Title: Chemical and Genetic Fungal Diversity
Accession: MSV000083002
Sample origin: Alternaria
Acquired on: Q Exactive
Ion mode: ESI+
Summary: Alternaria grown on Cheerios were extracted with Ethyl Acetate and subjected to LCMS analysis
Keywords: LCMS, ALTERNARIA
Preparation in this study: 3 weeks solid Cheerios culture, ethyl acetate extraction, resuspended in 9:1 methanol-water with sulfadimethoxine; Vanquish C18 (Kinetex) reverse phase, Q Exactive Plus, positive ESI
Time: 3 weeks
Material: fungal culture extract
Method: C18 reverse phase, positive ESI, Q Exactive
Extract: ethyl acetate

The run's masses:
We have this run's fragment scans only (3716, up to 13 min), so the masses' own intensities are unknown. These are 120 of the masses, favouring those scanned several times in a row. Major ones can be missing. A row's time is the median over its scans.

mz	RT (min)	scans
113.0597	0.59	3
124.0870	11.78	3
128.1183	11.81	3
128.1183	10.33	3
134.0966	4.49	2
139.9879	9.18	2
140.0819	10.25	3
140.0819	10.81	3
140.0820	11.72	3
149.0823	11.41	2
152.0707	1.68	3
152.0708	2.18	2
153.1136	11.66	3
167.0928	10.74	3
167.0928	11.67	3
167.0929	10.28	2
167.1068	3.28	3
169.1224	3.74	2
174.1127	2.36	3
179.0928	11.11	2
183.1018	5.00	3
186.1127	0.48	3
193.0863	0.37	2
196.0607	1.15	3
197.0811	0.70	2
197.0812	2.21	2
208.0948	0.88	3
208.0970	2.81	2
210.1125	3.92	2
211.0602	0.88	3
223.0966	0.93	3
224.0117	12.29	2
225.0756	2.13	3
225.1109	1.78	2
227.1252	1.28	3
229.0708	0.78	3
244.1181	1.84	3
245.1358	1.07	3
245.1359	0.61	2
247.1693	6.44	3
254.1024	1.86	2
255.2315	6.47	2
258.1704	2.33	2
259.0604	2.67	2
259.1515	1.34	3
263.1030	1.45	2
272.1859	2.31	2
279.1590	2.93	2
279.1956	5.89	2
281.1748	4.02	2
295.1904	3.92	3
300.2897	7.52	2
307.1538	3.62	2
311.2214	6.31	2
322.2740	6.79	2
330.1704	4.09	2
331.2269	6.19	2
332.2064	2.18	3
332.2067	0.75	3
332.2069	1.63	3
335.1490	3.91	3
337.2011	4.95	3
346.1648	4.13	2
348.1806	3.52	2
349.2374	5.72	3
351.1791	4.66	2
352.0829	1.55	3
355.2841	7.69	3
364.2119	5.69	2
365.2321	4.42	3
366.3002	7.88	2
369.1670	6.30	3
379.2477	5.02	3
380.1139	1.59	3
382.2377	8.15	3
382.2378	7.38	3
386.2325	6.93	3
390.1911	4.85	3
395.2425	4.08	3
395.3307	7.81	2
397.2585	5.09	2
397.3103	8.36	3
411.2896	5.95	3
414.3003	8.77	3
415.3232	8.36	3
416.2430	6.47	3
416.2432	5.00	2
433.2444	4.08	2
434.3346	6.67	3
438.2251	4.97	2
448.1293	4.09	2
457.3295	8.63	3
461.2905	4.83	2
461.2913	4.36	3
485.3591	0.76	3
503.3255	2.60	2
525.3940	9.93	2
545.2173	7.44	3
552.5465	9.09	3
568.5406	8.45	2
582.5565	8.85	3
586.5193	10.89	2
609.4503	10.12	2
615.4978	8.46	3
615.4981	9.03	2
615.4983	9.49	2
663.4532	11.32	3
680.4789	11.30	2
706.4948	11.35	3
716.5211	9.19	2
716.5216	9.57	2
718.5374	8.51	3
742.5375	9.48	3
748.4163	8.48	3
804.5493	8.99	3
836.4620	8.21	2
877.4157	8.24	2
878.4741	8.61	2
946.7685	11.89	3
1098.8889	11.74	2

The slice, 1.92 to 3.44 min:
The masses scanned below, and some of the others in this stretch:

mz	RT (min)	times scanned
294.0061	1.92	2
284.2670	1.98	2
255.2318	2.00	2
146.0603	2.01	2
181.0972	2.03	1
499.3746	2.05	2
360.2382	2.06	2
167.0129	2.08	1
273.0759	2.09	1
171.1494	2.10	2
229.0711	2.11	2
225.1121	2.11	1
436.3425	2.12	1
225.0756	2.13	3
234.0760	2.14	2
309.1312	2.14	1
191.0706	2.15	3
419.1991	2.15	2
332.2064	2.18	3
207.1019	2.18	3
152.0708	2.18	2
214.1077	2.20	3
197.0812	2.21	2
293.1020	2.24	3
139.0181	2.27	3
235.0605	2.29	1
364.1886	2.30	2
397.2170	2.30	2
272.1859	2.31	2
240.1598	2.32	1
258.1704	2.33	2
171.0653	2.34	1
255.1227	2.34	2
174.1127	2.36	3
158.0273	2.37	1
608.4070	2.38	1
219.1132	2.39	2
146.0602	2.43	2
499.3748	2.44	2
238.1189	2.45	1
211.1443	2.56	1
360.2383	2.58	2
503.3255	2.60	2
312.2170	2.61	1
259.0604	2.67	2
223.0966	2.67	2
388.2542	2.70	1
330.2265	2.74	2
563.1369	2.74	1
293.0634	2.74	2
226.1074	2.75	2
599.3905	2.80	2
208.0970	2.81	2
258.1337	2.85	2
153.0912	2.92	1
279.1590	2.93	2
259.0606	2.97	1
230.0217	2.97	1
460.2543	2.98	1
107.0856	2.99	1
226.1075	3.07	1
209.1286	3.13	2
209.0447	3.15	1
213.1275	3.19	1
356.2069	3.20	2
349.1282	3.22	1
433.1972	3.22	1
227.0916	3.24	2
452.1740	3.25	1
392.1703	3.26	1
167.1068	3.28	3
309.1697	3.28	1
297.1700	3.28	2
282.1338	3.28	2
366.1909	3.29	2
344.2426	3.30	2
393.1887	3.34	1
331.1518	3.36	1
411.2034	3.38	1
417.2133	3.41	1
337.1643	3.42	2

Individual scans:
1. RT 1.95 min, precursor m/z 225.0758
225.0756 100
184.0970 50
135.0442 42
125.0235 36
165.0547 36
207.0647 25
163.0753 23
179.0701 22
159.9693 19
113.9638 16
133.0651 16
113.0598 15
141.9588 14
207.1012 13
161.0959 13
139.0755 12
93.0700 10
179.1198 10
Composition C11H13O5+; not identified further. Estimated probability 1.00.
Peak formulas, by exact mass:
  93.0700 = C7H9+
  113.0598 = C6H9O2+
  125.0235 = C6H5O3+
  133.0651 = C9H9O+ loss of C2H4O4
  135.0442 = C8H7O2+ loss of C3H6O3
  139.0755 = C8H11O2+ loss of C3H2O3
  163.0753 = C10H11O2+ loss of CH2O3
  165.0547 = C9H9O3+ loss of C2H4O2
  179.0701 = C10H11O3+ loss of CH2O2
  207.0647 = C11H11O4+ loss of H2O
  225.0756 = C11H13O5+ precursor

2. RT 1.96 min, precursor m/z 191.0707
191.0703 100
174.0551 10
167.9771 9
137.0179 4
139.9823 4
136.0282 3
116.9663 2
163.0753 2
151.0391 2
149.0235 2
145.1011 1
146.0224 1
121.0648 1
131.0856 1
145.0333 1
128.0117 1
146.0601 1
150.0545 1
Ion formula probably C11H11O3+. This scan alone may not settle the call.

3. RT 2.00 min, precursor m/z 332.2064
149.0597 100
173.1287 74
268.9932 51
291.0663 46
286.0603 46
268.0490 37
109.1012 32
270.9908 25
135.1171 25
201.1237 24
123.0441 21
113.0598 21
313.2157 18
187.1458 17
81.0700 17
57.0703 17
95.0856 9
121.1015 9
Ion formula probably C16H30NO6+. This scan alone may not settle the call.

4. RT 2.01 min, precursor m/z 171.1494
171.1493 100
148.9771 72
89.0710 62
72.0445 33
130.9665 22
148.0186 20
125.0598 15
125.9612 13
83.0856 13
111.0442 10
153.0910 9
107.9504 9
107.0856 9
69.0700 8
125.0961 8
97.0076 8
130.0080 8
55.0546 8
Ion formula probably C9H19N2O+.

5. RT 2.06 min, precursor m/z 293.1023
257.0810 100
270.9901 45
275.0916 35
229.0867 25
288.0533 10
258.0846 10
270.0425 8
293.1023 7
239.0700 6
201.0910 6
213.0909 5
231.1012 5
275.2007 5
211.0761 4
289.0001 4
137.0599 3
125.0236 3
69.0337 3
Likely Altenuene, COc1cc(O)c2c(c1)C1=CC(O)C(O)CC1(C)OC2=O (C15H16O6, [M+H]+). Estimated probability 0.89.
Possible structures for C15H16O6 [M+H]+ (probability):
  Altenuene, COc1cc(O)c2c(c1)C1=CC(O)C(O)CC1(C)OC2=O: 0.89
  none of these: 0.11
Peak formulas, by exact mass:
  201.0910 = C13H13O2+ loss of C2H4O4
  211.0761 = C14H11O2+
  213.0909 = C14H13O2+ loss of CH4O4
  229.0867 = C14H13O3+ loss of CH2O2 + H2O
  231.1012 = C14H15O3+ loss of CH2O3
  239.0700 = C15H11O3+ loss of 3 H2O
  257.0810 = C15H13O4+ loss of 2 H2O
  275.0916 = C15H15O5+ loss of H2O
  293.1023 = C15H17O6+ precursor

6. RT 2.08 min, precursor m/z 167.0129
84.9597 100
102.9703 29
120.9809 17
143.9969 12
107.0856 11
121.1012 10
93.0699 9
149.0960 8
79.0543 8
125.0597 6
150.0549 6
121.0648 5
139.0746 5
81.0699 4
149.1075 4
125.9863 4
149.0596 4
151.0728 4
Reads as inorganic or metal-containing ion. Estimated probability 0.80.

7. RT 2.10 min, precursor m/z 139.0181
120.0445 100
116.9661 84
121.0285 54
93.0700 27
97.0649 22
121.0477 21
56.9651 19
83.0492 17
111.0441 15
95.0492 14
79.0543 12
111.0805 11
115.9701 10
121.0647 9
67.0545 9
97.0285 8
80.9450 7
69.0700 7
Formula: undetermined. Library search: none.

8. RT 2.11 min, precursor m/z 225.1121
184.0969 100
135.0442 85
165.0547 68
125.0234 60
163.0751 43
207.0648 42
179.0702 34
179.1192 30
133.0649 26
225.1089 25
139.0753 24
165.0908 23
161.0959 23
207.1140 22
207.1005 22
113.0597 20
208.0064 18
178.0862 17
Likely formula C12H16O4 ([M+H]+, ion C12H17O4+). Estimated probability 0.94.
Peak formulas, by exact mass:
  113.0597 = C6H9O2+
  125.0234 = C6H5O3+
  133.0649 = C9H9O+ loss of C3H8O3
  135.0442 = C8H7O2+ loss of C4H10O2
  139.0753 = C8H11O2+ loss of C4H6O2
  161.0959 = C11H13O+ loss of CH2O2 + H2O
  163.0751 = C10H11O2+ loss of C2H6O2
  165.0547 = C9H9O3+ loss of C3H8O
  165.0908 = C10H13O2+ loss of C2H4O2
  179.0702 = C10H11O3+ loss of C2H6O

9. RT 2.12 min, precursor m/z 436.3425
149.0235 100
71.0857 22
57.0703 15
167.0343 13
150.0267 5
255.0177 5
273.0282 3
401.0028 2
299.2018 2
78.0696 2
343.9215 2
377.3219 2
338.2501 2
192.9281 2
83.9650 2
Likely formula C26H42O4 ([M+NH4]+, ion C26H46NO4+). Estimated probability 0.91. Likely class: Benzene and substituted derivatives.
Possible structures for C26H42O4 [M+NH4]+ (probability):
  Dinonyl phthalate, CCCCCCCCCOC(=O)c1ccccc1C(=O)OCCCCCCCCC: 0.11
  Octyl decyl phthalate, CCCCCCCCCCOC(=O)c1ccccc1C(=O)OCCCCCCCC: 0.05
  1-O-heptyl 2-O-undecyl benzene-1,2-dicarboxylate, CCCCCCCCCCCOC(=O)c1ccccc1C(=O)OCCCCCCC: 0.04
  bis(2-ethylheptyl) benzene-1,2-dicarboxylate, CCCCCC(CC)COC(=O)c1ccccc1C(=O)OCC(CC)CCCCC: 0.03
  none of these: 0.77
Peak formulas, by exact mass:
  57.0703 = C4H9+
  71.0857 = C5H11+
  149.0235 = C8H5O3+
  167.0343 = C8H7O4+

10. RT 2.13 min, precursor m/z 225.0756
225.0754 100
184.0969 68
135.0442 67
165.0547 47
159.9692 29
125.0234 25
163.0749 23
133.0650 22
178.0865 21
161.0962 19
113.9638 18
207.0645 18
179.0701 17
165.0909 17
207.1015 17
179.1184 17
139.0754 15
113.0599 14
Likely formula C11H12O5 ([M+H]+, ion C11H13O5+). Estimated probability 0.83.
Peak formulas, by exact mass:
  113.0599 = C6H9O2+
  125.0234 = C6H5O3+
  133.0650 = C9H9O+ loss of C2H4O4
  135.0442 = C8H7O2+ loss of C3H6O3
  139.0754 = C8H11O2+ loss of C3H2O3
  163.0749 = C10H11O2+ loss of CH2O3
  165.0547 = C9H9O3+ loss of C2H4O2
  179.0701 = C10H11O3+ loss of CH2O2
  207.0645 = C11H11O4+ loss of H2O
  225.0754 = C11H13O5+ precursor

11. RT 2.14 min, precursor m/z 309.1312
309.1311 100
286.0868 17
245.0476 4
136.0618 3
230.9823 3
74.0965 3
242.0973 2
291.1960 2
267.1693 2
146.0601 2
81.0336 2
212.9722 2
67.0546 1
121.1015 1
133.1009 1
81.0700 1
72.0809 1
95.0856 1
Composition C14H22NaO6+; not identified further. This scan alone may not settle the call.

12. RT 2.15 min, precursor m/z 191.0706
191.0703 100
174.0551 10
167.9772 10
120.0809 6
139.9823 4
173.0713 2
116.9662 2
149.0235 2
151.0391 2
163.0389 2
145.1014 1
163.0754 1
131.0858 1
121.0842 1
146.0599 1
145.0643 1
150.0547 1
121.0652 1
Neutral losses: CO to 163.0754, C2H4 to 163.0389, C3H6 to 149.0235. Fragments with one fitting formula: 131.0858 C10H11+, 121.0652 C8H9O+. Formula: undetermined. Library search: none.

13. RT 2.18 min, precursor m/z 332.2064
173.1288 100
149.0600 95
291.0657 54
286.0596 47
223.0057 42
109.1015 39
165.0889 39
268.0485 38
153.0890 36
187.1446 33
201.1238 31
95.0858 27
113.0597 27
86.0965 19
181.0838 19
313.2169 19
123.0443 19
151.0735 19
Ion formula probably C16H30NO6+. This scan alone may not settle the call. Some main peaks are unassigned, so the spectrum may be mixed.

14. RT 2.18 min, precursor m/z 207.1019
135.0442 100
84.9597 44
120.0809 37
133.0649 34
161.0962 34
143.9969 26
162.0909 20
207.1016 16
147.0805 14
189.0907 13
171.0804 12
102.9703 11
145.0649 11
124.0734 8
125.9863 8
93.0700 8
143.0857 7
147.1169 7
Neutral losses: H2O to 189.0907, 2 H2O to 171.0804, CH2O2 to 161.0962, C2H4O2 to 147.0805. Fragments with one fitting formula: 143.0857 C11H11+, 93.0700 C7H9+. Formula: undetermined. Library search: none.

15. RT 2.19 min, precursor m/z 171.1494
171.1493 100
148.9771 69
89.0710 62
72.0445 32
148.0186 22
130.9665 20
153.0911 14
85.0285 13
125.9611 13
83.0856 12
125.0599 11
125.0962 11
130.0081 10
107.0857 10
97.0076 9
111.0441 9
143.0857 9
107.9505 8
Ion formula probably C9H19N2O+.

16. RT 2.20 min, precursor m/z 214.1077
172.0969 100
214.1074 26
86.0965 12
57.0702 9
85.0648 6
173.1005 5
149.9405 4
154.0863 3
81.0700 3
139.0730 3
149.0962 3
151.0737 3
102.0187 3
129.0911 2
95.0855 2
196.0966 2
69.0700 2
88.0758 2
Likely formula C10H15NO4 ([M+H]+, ion C10H16NO4+). Estimated probability 0.70.
Peak formulas, by exact mass:
  57.0702 = C4H9+
  85.0648 = C5H9O+
  86.0965 = C5H12N+
  172.0969 = C8H14NO3+ loss of C2H2O
  214.1074 = C10H16NO4+ precursor

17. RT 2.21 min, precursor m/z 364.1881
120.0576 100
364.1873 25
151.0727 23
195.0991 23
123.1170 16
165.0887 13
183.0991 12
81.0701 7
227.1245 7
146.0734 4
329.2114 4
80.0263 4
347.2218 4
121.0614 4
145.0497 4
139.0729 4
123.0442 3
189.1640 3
Likely formula C17H30ClNO5 ([M+H]+, ion C17H31ClNO5+). Estimated probability 0.78.
Possible structures for C17H30ClNO5 [M+H]+ (probability):
  CC1(C)CC(OC(=O)CCC(=O)OCCO)CC(C)(C)N1CCCl (in silico): 0.18
  none of these: 0.82
Peak formulas, by exact mass:
  81.0701 = C6H9+
  120.0576 = C5H11ClN+
  123.1170 = C9H15+
  146.0734 = C7H13ClN+
  364.1873 = C17H31ClNO5+ precursor

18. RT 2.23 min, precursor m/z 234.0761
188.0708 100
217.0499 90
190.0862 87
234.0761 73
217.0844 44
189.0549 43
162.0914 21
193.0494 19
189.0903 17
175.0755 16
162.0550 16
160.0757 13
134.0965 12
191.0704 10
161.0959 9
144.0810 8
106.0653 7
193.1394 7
Composition C12H12NO4+; not identified further. This scan alone may not settle the call. Estimated probability 0.96.
Peak formulas, by exact mass:
  106.0653 = C7H8N+
  134.0965 = C9H12N+ loss of C3O4
  144.0810 = C10H10N+ loss of C2H2O4
  160.0757 = C10H10NO+ loss of C2H2O3
  162.0550 = C9H8NO2+ loss of C3H4O2
  162.0914 = C10H12NO+ loss of C2O3
  175.0755 = C11H11O2+ loss of CHNO2
  188.0708 = C11H10NO2+ loss of CH2O2
  189.0549 = C11H9O3+ loss of CH3NO
  190.0862 = C11H12NO2+ loss of CO2
  191.0704 = C11H11O3+ loss of HNCO
  193.0494 = C10H9O4+ loss of C2H3N
  217.0499 = C12H9O4+ loss of NH3
  234.0761 = C12H12NO4+ precursor

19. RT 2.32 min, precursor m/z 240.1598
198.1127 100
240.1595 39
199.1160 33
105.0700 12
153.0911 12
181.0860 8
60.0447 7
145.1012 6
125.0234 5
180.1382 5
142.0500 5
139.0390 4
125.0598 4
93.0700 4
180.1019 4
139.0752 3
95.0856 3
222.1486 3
Likely formula C13H21NO3 ([M+H]+, ion C13H22NO3+). Estimated probability 0.71.
Peak formulas, by exact mass:
  60.0447 = C2H6NO+
  105.0700 = C8H9+
  125.0234 = C6H5O3+
  125.0598 = C7H9O2+
  139.0390 = C7H7O3+
  142.0500 = C6H8NO3+ loss of C7H14
  145.1012 = C11H13+
  153.0911 = C9H13O2+ loss of C4H9NO
  180.1382 = C11H18NO+ loss of C2H4O2
  181.0860 = C10H13O3+ loss of C3H9N
  198.1127 = C10H16NO3+ loss of C3H6
  240.1595 = C13H22NO3+ precursor

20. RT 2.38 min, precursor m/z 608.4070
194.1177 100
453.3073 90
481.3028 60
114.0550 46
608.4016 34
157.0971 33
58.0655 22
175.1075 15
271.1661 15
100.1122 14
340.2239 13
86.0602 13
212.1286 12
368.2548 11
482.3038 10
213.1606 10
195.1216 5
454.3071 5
Fragments with one fitting formula: 157.0971 C7H13N2O2+, 114.0550 C5H8NO2+, 100.1122 C6H14N+, 86.0602 C4H8NO+, 58.0655 C3H8N+. Formula: undetermined. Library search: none.

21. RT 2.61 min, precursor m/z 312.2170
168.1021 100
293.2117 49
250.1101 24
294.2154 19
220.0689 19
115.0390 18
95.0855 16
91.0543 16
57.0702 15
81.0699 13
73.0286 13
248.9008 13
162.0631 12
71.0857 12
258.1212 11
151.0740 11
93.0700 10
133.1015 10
Composition C17H30NO4+; not identified further. Estimated probability 0.94.
Peak formulas, by exact mass:
  57.0702 = C4H9+
  71.0857 = C5H11+
  73.0286 = C3H5O2+
  81.0699 = C6H9+
  91.0543 = C7H7+
  93.0700 = C7H9+
  95.0855 = C7H11+
  115.0390 = C5H7O3+
  168.1021 = C9H14NO2+

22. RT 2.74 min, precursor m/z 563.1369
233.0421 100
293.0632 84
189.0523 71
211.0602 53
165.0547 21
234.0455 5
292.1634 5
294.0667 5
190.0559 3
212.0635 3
Composition C24H28NaO14+; not identified further. Estimated probability 0.98.
Peak formulas, by exact mass:
  165.0547 = C9H9O3+
  189.0523 = C9H10NaO3+
  211.0602 = C10H11O5+
  233.0421 = C10H10NaO5+
  293.0632 = C12H14NaO7+

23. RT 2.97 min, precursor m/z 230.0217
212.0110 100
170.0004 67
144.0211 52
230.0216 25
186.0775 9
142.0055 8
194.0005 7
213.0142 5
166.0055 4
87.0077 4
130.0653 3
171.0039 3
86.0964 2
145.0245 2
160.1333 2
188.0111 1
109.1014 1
Likely formula C9H8ClNO4 ([M+H]+, ion C9H9ClNO4+). Estimated probability 0.95.
Possible structures for C9H8ClNO4 [M+H]+ (probability):
  3-(5-chloro-2-hydroxyanilino)-3-oxopropanoic acid, O=C(O)CC(=O)Nc1cc(Cl)ccc1O: 0.22
  none of these: 0.78
Peak formulas, by exact mass:
  87.0077 = C3H3O3+
  142.0055 = C6H5ClNO+ loss of C3H4O3
  144.0211 = C6H7ClNO+ loss of C3H2O3
  166.0055 = C8H5ClNO+ loss of CH2O2 + H2O
  170.0004 = C7H5ClNO2+ loss of C2H4O2
  194.0005 = C9H5ClNO2+ loss of 2 H2O
  212.0110 = C9H7ClNO3+ loss of H2O
  230.0216 = C9H9ClNO4+ precursor

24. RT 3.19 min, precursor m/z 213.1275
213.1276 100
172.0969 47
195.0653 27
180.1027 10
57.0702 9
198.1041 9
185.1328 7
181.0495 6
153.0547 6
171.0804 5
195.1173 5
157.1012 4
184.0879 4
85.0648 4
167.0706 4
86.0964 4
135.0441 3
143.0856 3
Ion formula probably C15H17O+.

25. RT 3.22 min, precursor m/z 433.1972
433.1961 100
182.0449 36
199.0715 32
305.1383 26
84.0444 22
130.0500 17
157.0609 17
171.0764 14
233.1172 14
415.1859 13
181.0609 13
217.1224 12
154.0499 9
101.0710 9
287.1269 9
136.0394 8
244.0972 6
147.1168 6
Likely formula C22H28N2O7 ([M+H]+, ion C22H29N2O7+). Estimated probability 0.78.
Peak formulas, by exact mass:
  84.0444 = C4H6NO+
  101.0710 = C4H9N2O+
  130.0500 = C5H8NO3+
  136.0394 = C7H6NO2+
  154.0499 = C7H8NO3+
  157.0609 = C6H9N2O3+
  171.0764 = C7H11N2O3+
  181.0609 = C8H9N2O3+
  182.0449 = C8H8NO4+
  199.0715 = C8H11N2O4+
  217.1224 = C14H17O2+
  233.1172 = C14H17O3+
  244.0972 = C14H14NO3+
  287.1269 = C17H19O4+
  305.1383 = C17H21O5+
  415.1859 = C22H27N2O6+ loss of H2O
  433.1961 = C22H29N2O7+ precursor

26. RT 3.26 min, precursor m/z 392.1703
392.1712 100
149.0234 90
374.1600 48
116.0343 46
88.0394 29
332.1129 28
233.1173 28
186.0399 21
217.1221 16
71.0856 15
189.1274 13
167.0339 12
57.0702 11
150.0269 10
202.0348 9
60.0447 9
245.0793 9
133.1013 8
Likely formula C20H25NO7 ([M+H]+, ion C20H26NO7+). Estimated probability 0.94.
Peak formulas, by exact mass:
  57.0702 = C4H9+
  60.0447 = C2H6NO+
  71.0856 = C5H11+
  88.0394 = C3H6NO2+
  116.0343 = C4H6NO3+
  149.0234 = C8H5O3+
  167.0339 = C8H7O4+
  186.0399 = C7H8NO5+
  189.1274 = C13H17O+
  202.0348 = C7H8NO6+
  217.1221 = C14H17O2+
  233.1173 = C14H17O3+
  332.1129 = C17H18NO6+ loss of C3H8O
  374.1600 = C20H24NO6+ loss of H2O
  392.1712 = C20H26NO7+ precursor

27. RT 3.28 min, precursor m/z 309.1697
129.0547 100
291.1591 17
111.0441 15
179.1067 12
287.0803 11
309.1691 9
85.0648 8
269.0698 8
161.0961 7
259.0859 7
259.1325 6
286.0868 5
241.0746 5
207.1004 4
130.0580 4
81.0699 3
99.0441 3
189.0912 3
Likely formula C17H24O5 ([M+H]+, ion C17H25O5+). Estimated probability 0.72.
Peak formulas, by exact mass:
  85.0648 = C5H9O+
  111.0441 = C6H7O2+
  129.0547 = C6H9O3+
  161.0961 = C11H13O+
  179.1067 = C11H15O2+
  259.1325 = C16H19O3+
  291.1591 = C17H23O4+ loss of H2O
  309.1691 = C17H25O5+ precursor

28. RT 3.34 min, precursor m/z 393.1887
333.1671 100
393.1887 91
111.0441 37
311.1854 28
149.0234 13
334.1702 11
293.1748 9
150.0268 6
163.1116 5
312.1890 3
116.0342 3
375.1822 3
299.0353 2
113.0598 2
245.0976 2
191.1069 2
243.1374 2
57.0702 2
Likely formula C19H30O7 ([M+Na]+, ion C19H30NaO7+). Estimated probability 0.97.
Peak formulas, by exact mass:
  111.0441 = C6H7O2+
  149.0234 = C8H5O3+
  163.1116 = C11H15O+
  293.1748 = C17H25O4+
  311.1854 = C17H27O5+ loss of C2H3NaO2
  333.1671 = C17H26NaO5+ loss of C2H4O2
  393.1887 = C19H30NaO7+ precursor

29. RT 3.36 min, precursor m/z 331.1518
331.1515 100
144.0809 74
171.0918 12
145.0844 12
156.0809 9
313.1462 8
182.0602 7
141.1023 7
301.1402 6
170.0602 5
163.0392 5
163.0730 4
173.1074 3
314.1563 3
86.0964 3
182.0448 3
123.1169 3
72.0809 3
Elutes with scan 27, and together they fit one molecule, C17H24O5, as [M+H]+ there and [M+Na]+ here. That would make the ion C17H24NaO5+.

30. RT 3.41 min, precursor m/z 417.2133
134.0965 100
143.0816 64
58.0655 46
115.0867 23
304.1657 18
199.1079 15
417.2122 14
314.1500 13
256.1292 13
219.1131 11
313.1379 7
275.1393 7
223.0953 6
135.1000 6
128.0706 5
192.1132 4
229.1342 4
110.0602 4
Likely formula C21H28N4O5 ([M+H]+, ion C21H29N4O5+). Estimated probability 0.99. Likely class: Carboxylic acids and derivatives.
Peak formulas, by exact mass:
  58.0655 = C3H8N+
  115.0867 = C5H11N2O+
  128.0706 = C6H10NO2+
  134.0965 = C9H12N+
  143.0816 = C6H11N2O2+
  192.1132 = C10H14N3O+
  199.1079 = C9H15N2O3+
  219.1131 = C12H15N2O2+
  229.1342 = C14H17N2O+
  256.1292 = C11H18N3O4+
  275.1393 = C15H19N2O3+
  304.1657 = C16H22N3O3+
  314.1500 = C17H20N3O3+
  417.2122 = C21H29N4O5+ precursor

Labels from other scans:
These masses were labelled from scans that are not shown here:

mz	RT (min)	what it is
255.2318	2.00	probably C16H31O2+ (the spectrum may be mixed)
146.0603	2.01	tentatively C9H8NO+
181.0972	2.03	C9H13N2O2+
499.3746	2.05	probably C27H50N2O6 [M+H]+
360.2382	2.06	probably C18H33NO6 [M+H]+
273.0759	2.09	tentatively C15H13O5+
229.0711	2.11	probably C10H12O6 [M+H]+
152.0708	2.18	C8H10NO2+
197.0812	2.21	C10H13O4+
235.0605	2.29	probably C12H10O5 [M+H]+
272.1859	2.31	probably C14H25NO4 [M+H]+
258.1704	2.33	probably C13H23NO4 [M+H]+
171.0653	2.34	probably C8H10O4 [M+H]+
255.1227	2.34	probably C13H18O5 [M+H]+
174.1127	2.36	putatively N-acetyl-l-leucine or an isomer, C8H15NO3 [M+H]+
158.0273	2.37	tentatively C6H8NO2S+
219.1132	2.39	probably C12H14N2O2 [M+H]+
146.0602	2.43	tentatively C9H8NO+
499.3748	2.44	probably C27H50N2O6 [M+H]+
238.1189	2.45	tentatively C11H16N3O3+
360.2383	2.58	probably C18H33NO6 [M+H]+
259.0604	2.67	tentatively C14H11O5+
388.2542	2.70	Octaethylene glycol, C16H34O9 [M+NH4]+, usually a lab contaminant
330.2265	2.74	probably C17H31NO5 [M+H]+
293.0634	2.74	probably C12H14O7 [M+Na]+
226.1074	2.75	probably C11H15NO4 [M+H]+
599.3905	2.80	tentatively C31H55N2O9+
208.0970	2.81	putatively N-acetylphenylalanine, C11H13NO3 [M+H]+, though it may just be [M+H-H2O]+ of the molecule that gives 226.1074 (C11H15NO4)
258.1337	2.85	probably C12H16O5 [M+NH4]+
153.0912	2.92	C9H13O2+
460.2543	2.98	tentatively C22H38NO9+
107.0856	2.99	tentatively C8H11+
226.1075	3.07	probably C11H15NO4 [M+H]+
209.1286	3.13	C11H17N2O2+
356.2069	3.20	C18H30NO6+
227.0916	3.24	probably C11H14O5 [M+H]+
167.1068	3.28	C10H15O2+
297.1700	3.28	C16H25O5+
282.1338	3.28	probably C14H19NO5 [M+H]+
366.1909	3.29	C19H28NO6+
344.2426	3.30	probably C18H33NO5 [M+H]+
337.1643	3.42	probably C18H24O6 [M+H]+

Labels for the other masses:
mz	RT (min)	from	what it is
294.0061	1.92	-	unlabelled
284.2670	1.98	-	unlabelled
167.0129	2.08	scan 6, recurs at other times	probably an inorganic or metal-containing ion (perhaps background, or a peak's tail)
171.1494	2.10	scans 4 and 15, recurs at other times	tentatively C9H19N2O+ (perhaps background, or a peak's tail)
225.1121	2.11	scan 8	probably C12H16O4 [M+H]+
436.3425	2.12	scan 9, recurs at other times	probably C26H42O4 [M+NH4]+ (perhaps background, or a peak's tail)
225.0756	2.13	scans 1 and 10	probably C11H12O5 [M+H]+
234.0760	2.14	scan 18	probably C12H12NO4+
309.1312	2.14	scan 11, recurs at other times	probably C14H22NaO6+ (perhaps background, or a peak's tail)
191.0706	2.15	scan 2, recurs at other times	tentatively C11H11O3+ (perhaps background, or a peak's tail)
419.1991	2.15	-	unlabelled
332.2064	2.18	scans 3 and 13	tentatively C16H30NO6+
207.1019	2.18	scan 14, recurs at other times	unlabelled (perhaps background, or a peak's tail)
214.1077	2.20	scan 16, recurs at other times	probably C10H15NO4 [M+H]+ (perhaps background, or a peak's tail)
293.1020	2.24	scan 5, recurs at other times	likely Altenuene, C15H16O6 [M+H]+ (perhaps background, or a peak's tail)
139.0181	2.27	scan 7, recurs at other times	unlabelled (perhaps background, or a peak's tail)
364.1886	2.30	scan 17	probably C17H30ClNO5 [M+H]+
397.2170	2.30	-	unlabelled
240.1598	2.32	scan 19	probably C13H21NO3 [M+H]+
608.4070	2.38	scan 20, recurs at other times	unlabelled (perhaps background, or a peak's tail)
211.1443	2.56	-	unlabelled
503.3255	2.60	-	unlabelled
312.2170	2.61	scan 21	C17H30NO4+
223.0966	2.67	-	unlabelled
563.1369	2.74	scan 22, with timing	probably [2M+Na]+ of the molecule that gives 293.0634 (C12H14O7)
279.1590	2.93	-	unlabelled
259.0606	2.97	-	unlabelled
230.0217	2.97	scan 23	probably C9H8ClNO4 [M+H]+
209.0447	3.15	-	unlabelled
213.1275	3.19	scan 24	tentatively C15H17O+
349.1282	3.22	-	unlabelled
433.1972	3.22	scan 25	probably C22H28N2O7 [M+H]+
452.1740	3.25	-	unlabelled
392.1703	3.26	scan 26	probably C20H25NO7 [M+H]+
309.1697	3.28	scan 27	probably C17H24O5 [M+H]+
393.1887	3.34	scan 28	probably C19H30O7 [M+Na]+
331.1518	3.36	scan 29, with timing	probably [M+Na]+ of the molecule that gives 309.1697 (C17H24O5)
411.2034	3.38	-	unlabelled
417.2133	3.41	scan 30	probably C21H28N4O5 [M+H]+

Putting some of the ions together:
- At 2.74 min, 2 masses probably come from one molecule, C12H14O7: 293.0634 [M+Na]+ and 563.1369 [2M+Na]+.
- At 3.28 min, 2 masses probably come from one molecule, C17H24O5: 309.1697 [M+H]+ and 331.1518 [M+Na]+.